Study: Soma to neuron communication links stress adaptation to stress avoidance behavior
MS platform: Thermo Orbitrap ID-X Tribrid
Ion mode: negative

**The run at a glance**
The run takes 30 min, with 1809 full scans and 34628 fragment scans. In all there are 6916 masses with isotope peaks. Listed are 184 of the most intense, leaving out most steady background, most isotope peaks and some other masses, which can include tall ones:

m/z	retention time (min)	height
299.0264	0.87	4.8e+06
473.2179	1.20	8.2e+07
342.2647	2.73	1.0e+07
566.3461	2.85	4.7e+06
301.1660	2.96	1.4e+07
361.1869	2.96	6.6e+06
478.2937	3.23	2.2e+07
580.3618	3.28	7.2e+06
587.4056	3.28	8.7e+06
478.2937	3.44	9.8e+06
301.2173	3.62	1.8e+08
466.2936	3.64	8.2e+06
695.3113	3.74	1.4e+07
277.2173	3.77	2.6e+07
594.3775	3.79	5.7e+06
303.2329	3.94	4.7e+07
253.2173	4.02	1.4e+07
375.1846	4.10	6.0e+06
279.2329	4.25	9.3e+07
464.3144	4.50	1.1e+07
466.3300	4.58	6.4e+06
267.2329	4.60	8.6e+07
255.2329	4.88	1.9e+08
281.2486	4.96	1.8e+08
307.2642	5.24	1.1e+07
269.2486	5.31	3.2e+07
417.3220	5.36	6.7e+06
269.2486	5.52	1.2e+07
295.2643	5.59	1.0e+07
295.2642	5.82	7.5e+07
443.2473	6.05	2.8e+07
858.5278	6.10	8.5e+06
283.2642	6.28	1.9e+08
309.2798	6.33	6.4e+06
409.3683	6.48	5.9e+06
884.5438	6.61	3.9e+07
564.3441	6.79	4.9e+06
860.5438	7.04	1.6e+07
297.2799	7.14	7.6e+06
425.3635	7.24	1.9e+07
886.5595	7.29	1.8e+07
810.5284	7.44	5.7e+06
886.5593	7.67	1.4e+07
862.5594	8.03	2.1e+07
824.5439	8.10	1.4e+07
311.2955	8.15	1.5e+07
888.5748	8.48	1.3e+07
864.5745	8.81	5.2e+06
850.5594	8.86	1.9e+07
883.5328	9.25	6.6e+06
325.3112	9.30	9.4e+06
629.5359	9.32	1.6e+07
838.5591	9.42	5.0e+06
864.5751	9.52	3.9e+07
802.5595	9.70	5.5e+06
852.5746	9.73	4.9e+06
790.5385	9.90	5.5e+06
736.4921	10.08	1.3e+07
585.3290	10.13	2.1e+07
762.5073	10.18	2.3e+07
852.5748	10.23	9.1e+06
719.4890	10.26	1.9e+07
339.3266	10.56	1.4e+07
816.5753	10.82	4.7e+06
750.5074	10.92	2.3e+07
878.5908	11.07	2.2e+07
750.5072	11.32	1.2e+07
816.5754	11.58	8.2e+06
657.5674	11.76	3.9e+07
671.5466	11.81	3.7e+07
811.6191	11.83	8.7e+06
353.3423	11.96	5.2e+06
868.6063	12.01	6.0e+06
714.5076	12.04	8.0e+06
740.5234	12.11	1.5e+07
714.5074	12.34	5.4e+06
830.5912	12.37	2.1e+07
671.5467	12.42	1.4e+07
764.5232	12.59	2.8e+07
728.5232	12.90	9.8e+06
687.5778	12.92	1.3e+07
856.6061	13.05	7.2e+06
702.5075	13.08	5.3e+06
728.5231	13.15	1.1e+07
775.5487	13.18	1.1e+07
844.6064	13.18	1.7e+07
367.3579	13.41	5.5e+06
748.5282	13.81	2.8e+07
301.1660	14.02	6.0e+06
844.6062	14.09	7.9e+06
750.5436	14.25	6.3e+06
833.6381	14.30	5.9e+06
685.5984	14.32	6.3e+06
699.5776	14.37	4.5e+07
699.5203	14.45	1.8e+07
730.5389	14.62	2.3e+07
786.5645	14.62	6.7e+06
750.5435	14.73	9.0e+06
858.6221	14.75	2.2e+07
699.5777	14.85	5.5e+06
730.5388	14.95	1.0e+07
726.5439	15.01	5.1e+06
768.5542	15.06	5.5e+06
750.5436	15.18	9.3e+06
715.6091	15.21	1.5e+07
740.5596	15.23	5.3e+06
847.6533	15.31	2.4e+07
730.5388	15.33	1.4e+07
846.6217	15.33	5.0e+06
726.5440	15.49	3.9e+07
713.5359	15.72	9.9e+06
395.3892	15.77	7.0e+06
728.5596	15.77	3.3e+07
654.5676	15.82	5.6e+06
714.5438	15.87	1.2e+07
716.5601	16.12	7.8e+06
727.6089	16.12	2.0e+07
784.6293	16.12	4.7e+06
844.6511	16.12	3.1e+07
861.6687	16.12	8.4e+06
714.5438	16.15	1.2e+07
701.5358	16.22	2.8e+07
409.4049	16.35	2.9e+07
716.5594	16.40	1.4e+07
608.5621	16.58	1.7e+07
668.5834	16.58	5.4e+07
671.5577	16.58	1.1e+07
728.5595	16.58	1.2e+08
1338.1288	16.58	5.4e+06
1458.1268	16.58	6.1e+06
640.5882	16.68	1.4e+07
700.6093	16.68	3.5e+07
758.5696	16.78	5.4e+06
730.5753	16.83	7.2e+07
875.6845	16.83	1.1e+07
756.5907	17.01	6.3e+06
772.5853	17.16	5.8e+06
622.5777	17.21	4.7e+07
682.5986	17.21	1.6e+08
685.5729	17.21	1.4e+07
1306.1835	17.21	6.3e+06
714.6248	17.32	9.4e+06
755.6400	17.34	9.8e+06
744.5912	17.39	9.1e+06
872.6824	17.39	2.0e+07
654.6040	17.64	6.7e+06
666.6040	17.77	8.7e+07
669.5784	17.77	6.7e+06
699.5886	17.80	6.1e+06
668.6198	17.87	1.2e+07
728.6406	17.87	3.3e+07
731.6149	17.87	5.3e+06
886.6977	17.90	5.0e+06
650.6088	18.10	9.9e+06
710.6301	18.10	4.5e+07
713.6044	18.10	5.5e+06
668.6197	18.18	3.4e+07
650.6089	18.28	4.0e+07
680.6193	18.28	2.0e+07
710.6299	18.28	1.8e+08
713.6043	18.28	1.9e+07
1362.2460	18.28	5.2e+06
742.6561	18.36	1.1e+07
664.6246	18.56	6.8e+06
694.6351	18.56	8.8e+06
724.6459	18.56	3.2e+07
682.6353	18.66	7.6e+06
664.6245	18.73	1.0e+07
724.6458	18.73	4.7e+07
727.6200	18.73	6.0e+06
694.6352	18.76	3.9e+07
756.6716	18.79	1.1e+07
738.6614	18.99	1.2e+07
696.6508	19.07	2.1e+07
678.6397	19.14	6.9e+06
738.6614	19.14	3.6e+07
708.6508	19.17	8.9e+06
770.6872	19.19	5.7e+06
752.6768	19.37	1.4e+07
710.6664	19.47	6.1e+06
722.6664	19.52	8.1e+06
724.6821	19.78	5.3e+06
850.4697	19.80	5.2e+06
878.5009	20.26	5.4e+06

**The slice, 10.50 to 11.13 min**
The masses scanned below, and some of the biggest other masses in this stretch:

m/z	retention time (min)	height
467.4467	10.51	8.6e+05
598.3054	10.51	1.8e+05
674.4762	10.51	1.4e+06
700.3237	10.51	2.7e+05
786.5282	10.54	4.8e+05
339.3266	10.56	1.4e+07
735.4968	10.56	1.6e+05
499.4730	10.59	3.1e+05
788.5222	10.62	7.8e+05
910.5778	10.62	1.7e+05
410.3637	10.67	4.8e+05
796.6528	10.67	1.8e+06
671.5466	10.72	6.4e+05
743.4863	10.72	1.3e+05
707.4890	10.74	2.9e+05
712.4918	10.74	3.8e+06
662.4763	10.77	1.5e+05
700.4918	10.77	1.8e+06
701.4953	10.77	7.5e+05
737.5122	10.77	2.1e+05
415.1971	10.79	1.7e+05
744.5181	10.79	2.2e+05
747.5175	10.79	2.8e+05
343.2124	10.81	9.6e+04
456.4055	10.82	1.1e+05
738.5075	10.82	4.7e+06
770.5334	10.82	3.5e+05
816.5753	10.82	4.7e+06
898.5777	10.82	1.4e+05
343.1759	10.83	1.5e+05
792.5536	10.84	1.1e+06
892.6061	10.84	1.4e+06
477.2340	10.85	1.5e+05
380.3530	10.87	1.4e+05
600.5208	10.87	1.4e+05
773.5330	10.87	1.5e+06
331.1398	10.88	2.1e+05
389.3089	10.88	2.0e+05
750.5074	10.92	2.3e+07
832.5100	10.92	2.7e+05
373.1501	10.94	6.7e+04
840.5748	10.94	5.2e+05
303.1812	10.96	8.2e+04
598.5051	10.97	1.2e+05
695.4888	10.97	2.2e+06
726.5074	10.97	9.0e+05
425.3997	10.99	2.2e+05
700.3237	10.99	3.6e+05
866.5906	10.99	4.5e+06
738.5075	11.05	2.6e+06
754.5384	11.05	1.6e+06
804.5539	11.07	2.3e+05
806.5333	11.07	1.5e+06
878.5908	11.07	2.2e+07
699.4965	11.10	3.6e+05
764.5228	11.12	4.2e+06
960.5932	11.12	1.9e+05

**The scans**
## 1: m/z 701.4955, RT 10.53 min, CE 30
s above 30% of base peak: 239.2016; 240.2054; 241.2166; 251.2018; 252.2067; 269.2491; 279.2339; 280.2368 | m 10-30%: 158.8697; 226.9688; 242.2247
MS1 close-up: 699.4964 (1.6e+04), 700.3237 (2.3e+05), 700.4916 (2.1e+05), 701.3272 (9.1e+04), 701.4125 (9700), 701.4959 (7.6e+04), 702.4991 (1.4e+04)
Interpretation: Ion formula probably C38H71NO8P-. The spectrum may be mixed.

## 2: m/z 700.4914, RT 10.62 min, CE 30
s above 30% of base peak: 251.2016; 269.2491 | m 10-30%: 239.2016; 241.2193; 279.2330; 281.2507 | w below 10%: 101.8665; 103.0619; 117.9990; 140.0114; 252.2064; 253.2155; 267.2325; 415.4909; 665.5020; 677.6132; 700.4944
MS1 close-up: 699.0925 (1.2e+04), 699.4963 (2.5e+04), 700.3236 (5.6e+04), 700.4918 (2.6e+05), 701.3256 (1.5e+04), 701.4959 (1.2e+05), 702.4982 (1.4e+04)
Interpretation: The fragments point to phosphatidylethanolamine: PE 16:2_17:0, C38H72NO8P, [M-H]-.
Assigned peaks: 700.4944 precursor | 279.2330 C18H31O2- | 269.2491 C17H33O2- | 267.2325 C17H31O2- | 251.2016 C16H27O2- | 239.2016 C15H27O2- | 140.0114 C2H7NO4P-

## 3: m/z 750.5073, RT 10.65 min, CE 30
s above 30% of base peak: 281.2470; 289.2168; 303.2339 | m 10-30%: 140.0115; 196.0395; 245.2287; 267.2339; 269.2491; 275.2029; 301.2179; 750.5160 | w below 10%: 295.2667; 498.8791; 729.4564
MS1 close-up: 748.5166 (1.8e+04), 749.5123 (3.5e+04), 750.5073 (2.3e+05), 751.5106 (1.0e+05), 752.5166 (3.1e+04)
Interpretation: Lipid: PE 37:5 (C42H74NO8P, [M-H]-). Sum composition; the individual chains are not resolved.
Assigned peaks: 750.5160 precursor | 303.2339 C20H31O2- | 301.2179 C20H29O2- | 289.2168 C19H29O2- | 269.2491 C17H33O2- | 267.2339 C17H31O2- | 140.0115 C2H7NO4P-

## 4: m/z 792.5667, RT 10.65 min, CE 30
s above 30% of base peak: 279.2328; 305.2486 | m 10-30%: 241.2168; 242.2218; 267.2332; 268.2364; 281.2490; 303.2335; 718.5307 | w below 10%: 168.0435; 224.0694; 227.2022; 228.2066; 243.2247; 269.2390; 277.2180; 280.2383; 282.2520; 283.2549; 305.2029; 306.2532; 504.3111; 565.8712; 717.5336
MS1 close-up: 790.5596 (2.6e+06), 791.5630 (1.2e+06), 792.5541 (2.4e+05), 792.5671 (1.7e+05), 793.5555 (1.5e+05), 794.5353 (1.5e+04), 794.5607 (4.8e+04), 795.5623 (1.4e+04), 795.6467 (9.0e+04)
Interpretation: Ion formula C42H81NO10P-; adduct and structure open. The selected precursor is its M+2 isotope peak. The spectrum may be mixed.

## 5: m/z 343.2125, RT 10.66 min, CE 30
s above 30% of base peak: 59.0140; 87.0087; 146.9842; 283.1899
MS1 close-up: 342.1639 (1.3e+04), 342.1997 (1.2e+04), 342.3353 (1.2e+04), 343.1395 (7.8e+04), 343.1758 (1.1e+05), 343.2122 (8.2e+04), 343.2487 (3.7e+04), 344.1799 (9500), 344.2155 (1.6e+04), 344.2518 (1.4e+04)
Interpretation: Ion formula C18H31O6-; adduct and structure open.
Assigned peaks: 87.0087 C3H3O3- | 59.0140 C2H3O2-

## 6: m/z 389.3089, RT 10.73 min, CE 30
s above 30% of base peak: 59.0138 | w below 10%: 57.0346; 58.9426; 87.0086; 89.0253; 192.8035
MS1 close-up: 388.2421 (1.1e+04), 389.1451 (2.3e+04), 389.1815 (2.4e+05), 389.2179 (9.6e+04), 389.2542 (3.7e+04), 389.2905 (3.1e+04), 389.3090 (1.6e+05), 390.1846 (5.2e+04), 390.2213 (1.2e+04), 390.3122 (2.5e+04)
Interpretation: Tentative formulas, best first: C22H45O3S- 0.37. The spectrum may be mixed.

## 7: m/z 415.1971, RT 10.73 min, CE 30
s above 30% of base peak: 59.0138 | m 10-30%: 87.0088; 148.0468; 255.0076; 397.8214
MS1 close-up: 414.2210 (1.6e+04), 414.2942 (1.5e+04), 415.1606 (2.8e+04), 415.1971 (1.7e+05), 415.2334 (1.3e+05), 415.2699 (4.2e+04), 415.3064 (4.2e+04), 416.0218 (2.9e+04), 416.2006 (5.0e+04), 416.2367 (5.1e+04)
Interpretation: Ion formula probably C20H31O9-. The spectrum may be mixed.
Assigned peaks: 87.0088 C3H3O3- | 59.0138 C2H3O2-

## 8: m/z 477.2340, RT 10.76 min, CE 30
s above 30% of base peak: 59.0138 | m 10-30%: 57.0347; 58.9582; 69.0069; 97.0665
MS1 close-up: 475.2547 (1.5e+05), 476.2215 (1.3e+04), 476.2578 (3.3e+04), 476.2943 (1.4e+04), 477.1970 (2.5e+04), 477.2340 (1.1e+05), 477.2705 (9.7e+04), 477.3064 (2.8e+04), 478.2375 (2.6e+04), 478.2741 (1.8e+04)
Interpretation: Ion formula C22H37O11-; adduct and structure open.
Assigned peaks: 97.0665 C6H9O- | 59.0138 C2H3O2- | 57.0347 C3H5O-

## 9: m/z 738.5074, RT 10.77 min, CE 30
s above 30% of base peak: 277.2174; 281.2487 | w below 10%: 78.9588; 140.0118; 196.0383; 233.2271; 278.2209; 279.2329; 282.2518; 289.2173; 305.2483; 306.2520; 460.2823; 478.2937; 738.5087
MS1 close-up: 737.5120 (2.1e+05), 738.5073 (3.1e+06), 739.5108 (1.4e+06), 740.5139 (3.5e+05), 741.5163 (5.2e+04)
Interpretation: PE 18:1_18:3, C41H74NO8P, [M-H]-; phosphatidylethanolamine by its class-specific fragments.
Assigned peaks: 738.5087 precursor | 478.2937 C23H45NO7P- | 281.2487 C18H33O2- | 277.2174 C18H29O2- | 140.0118 C2H7NO4P-

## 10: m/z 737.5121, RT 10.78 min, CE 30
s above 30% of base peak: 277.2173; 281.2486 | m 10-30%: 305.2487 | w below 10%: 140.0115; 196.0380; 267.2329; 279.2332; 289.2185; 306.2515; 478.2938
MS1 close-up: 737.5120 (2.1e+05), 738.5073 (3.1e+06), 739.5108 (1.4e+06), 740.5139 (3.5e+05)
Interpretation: Ion C42H74O8P-, likely [M-H]- of C42H75O8P; structure open.
Ranked candidates for C42H75O8P [M-H]-: CCC=CCC=CCC=CCCCCCCCC(=O)OC(COC(=O)CCCCCCCC=CCCCCCCCCC)COP(=O)(O)OCC: 0.10 | CCC=CCC=CCC=CCCCCCCCC(=O)OC(COC(=O)CCCCCCCCCC=CCCCCCCCC)COP(=O)(O)OC: 0.06 | CCC=CCC=CCC=CCCCCCCCCCC(=O)OC(COC(=O)CCCCCCCC=CCCCCCCCC)COP(=O)(O)OC: 0.04 | not listed: 0.80
Assigned peaks: 305.2487 C20H33O2- | 281.2486 C18H33O2- | 277.2173 C18H29O2-

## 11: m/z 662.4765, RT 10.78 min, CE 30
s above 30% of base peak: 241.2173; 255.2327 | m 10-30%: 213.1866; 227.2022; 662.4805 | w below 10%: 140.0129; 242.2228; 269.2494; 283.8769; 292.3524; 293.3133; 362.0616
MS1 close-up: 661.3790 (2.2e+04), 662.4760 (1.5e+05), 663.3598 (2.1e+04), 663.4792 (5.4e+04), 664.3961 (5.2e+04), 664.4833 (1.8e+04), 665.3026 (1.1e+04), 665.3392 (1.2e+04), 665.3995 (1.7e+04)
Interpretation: The fragments point to phosphatidylethanolamine: PE 15:0_15:0, C35H70NO8P, [M-H]-.
Assigned peaks: 662.4805 precursor | 269.2494 C17H33O2- | 255.2327 C16H31O2- | 241.2173 C15H29O2- | 227.2022 C14H27O2- | 213.1866 C13H25O2-

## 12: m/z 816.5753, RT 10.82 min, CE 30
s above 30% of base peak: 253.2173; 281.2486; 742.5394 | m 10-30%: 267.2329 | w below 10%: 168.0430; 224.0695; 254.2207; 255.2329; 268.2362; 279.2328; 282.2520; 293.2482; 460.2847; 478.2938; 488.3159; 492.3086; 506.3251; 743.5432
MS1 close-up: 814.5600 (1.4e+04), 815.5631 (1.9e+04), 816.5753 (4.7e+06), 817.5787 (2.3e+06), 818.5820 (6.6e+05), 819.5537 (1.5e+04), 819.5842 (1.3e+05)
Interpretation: Fragments are those of a phosphatidylcholine. Mass fits PC 34:2, C42H80NO8P, as [M+CH3COO]-. Sum composition; the individual chains are not resolved.
Assigned peaks: 742.5394 C41H77NO8P- (C3H6O2 lost) | 506.3251 C25H49NO7P- | 281.2486 C18H33O2- | 279.2328 C18H31O2- | 267.2329 C17H31O2- | 253.2173 C16H29O2- | 168.0430 C4H11NO4P-

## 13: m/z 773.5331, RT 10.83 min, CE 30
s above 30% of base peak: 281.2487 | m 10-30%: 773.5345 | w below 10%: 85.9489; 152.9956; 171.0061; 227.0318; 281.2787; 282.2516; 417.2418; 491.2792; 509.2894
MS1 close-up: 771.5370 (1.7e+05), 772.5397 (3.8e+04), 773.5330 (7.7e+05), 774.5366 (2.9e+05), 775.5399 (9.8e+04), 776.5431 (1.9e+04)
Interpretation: The fragments point to phosphatidylglycerol (or its isomer BMP): PG 18:1_18:1, C42H79O10P, [M-H]-.
Assigned peaks: 773.5345 precursor | 281.2487 C18H33O2- | 152.9956 C3H6O5P-

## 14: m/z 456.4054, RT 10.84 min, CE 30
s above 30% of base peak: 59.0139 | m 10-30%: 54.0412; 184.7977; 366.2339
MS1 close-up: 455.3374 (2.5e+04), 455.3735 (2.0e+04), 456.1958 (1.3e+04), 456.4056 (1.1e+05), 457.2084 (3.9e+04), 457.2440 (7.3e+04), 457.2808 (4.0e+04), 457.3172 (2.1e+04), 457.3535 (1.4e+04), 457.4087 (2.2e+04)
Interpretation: Ion formula probably C27H54NO4-.
Assigned peaks: 59.0139 C2H3O2-

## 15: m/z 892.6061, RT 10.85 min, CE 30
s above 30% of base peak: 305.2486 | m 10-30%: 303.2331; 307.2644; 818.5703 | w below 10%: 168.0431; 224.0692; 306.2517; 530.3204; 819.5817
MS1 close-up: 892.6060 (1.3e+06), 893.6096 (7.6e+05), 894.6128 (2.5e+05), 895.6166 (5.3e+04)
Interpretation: Lipid: PC 20:3_20:3 (C48H84NO8P, [M+CH3COO]-). Double-bond positions are not determined.
Assigned peaks: 818.5703 C47H81NO8P- (C3H6O2 lost) | 307.2644 C20H35O2- | 305.2486 C20H33O2- | 303.2331 C20H31O2-

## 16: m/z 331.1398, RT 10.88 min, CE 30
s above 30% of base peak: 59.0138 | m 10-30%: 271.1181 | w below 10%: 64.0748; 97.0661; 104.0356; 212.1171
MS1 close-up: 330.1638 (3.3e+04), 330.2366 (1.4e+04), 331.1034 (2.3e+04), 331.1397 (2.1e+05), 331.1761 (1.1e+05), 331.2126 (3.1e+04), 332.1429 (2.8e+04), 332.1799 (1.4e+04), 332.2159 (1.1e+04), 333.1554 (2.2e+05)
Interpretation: Ion formula probably C15H23O8-.
Assigned peaks: 271.1181 C13H19O6- (C2H4O2 lost) | 97.0661 C6H9O- | 59.0138 C2H3O2-

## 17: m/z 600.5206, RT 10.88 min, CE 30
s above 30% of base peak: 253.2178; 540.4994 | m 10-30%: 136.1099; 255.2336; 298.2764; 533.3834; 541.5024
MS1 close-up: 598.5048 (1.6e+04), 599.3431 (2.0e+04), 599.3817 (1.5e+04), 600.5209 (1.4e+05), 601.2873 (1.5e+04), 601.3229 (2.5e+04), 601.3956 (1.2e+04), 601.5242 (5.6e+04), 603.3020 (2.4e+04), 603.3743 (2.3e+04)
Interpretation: Ion C35H70NO6-, likely [M+CH3COO]- of C33H67NO4; structure open. Class: Sphingolipids.
Assigned peaks: 540.4994 C33H66NO4- (C2H4O2 lost) | 255.2336 C16H31O2- | 253.2178 C16H29O2-

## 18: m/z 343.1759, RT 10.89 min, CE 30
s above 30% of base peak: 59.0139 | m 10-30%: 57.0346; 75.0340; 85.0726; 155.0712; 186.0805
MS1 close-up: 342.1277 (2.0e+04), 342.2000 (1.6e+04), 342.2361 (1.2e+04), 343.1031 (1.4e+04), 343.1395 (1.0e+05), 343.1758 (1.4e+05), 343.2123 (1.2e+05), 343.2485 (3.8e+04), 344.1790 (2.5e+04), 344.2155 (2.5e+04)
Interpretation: Ion formula probably C17H27O7-. The spectrum may be mixed.
Assigned peaks: 155.0712 C8H11O3- | 59.0139 C2H3O2- | 57.0346 C3H5O-

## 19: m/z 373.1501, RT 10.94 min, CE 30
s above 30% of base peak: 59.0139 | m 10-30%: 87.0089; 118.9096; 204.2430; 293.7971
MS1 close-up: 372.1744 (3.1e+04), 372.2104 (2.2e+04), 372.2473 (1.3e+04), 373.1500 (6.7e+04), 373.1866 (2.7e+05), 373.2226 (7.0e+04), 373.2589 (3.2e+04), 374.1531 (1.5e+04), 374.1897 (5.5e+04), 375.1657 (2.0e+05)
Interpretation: Ion formula C17H25O9-; adduct and structure open.
Assigned peaks: 87.0089 C3H3O3- | 59.0139 C2H3O2-

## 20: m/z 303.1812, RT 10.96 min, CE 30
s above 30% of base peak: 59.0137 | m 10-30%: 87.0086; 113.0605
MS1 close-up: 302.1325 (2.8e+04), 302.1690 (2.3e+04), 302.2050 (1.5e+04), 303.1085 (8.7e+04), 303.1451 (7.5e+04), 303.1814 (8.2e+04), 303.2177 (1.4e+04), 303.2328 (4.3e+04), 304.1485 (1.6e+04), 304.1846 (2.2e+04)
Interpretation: Ion formula probably C15H27O6-. The spectrum may be mixed.
Assigned peaks: 113.0605 C6H9O2- | 87.0086 C3H3O3- | 59.0137 C2H3O2-

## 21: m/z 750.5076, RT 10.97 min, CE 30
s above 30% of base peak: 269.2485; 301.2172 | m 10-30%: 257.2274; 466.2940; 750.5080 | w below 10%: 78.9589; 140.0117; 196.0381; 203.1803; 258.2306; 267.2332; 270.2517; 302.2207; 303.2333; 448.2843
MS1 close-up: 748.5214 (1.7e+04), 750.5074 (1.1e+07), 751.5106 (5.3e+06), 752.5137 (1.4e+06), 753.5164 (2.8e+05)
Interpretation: Lipid: PE 17:0_20:5 (C42H74NO8P, [M-H]-).
Assigned peaks: 750.5080 precursor | 466.2940 C22H45NO7P- | 301.2172 C20H29O2- | 269.2485 C17H33O2- | 257.2274 C19H29- | 196.0381 C5H11NO5P- | 140.0117 C2H7NO4P-

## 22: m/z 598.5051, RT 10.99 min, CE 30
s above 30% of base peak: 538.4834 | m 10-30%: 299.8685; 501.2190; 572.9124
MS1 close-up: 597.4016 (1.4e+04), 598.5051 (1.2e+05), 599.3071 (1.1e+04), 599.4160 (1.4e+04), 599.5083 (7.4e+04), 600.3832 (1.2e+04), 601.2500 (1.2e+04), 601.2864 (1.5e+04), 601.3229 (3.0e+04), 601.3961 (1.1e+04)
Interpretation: Ion formula C35H68NO6-; adduct and structure open.
Assigned peaks: 538.4834 C33H64NO4- (C2H4O2 lost)

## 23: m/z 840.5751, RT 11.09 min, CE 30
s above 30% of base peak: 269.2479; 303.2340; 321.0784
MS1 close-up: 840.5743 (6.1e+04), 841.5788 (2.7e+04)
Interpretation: Ion formula probably C46H83NO10P-.
Assigned peaks: 303.2340 C20H31O2- | 269.2479 C17H33O2-

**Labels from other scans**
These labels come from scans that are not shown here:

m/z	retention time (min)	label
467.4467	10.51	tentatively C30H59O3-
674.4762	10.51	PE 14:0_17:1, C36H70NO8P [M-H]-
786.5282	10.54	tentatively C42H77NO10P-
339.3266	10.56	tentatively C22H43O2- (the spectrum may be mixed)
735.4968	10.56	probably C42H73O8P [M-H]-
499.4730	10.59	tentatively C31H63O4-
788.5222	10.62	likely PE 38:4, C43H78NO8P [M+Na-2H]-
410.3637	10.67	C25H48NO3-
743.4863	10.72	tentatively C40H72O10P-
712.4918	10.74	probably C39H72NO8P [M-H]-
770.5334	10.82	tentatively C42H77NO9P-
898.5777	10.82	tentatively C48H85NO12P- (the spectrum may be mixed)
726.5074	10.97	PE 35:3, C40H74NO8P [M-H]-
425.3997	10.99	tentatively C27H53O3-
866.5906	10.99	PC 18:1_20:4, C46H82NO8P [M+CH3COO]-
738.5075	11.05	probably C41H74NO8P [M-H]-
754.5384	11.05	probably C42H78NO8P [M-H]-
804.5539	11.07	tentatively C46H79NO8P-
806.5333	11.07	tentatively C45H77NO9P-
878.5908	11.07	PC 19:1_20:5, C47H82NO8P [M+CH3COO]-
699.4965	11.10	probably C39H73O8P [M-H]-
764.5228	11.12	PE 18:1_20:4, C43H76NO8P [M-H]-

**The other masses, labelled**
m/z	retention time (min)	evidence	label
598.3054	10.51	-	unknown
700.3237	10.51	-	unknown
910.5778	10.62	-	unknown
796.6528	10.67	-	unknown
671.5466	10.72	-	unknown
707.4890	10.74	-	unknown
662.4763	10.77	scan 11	PE 15:0_15:0, C35H70NO8P [M-H]-
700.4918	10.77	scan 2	PE 16:2_17:0, C38H72NO8P [M-H]-
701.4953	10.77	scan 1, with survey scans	probably an isotope peak of 700.4918
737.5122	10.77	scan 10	probably C42H75O8P [M-H]-
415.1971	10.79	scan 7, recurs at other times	tentatively C20H31O9- (the spectrum may be mixed) (perhaps background, or a peak's tail)
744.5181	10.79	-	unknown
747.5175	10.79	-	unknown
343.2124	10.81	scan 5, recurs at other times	C18H31O6- (perhaps background, or a peak's tail)
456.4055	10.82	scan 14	tentatively C27H54NO4-
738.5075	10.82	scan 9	PE 18:1_18:3, C41H74NO8P [M-H]-
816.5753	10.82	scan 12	PC 34:2, C42H80NO8P [M+CH3COO]-
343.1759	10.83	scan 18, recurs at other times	tentatively C17H27O7- (the spectrum may be mixed) (perhaps background, or a peak's tail)
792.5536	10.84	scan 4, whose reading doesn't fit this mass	unknown
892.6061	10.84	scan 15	PC 20:3_20:3, C48H84NO8P [M+CH3COO]-
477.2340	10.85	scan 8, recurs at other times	C22H37O11- (perhaps background, or a peak's tail)
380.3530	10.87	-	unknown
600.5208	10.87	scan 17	probably C33H67NO4 [M+CH3COO]-
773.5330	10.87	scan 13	PG 18:1_18:1 or its isomer BMP, C42H79O10P [M-H]-
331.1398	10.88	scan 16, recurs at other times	tentatively C15H23O8- (perhaps background, or a peak's tail)
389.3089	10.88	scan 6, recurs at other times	unknown (perhaps background, or a peak's tail)
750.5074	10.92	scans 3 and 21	PE 37:5, C42H74NO8P [M-H]-
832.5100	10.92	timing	probably [M-H+CH3COONa]- of the molecule that gives 750.5074 (PE 37:5)
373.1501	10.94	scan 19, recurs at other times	C17H25O9- (perhaps background, or a peak's tail)
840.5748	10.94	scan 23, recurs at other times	tentatively C46H83NO10P- (perhaps background, or a peak's tail)
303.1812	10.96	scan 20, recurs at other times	tentatively C15H27O6- (the spectrum may be mixed) (perhaps background, or a peak's tail)
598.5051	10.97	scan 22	C35H68NO6-
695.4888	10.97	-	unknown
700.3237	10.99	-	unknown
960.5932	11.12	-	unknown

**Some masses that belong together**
- At 10.92 min, 2 masses probably come from one molecule, PE 37:5 (C42H74NO8P): 750.5074 [M-H]- and 832.5100 [M-H+CH3COONa]-.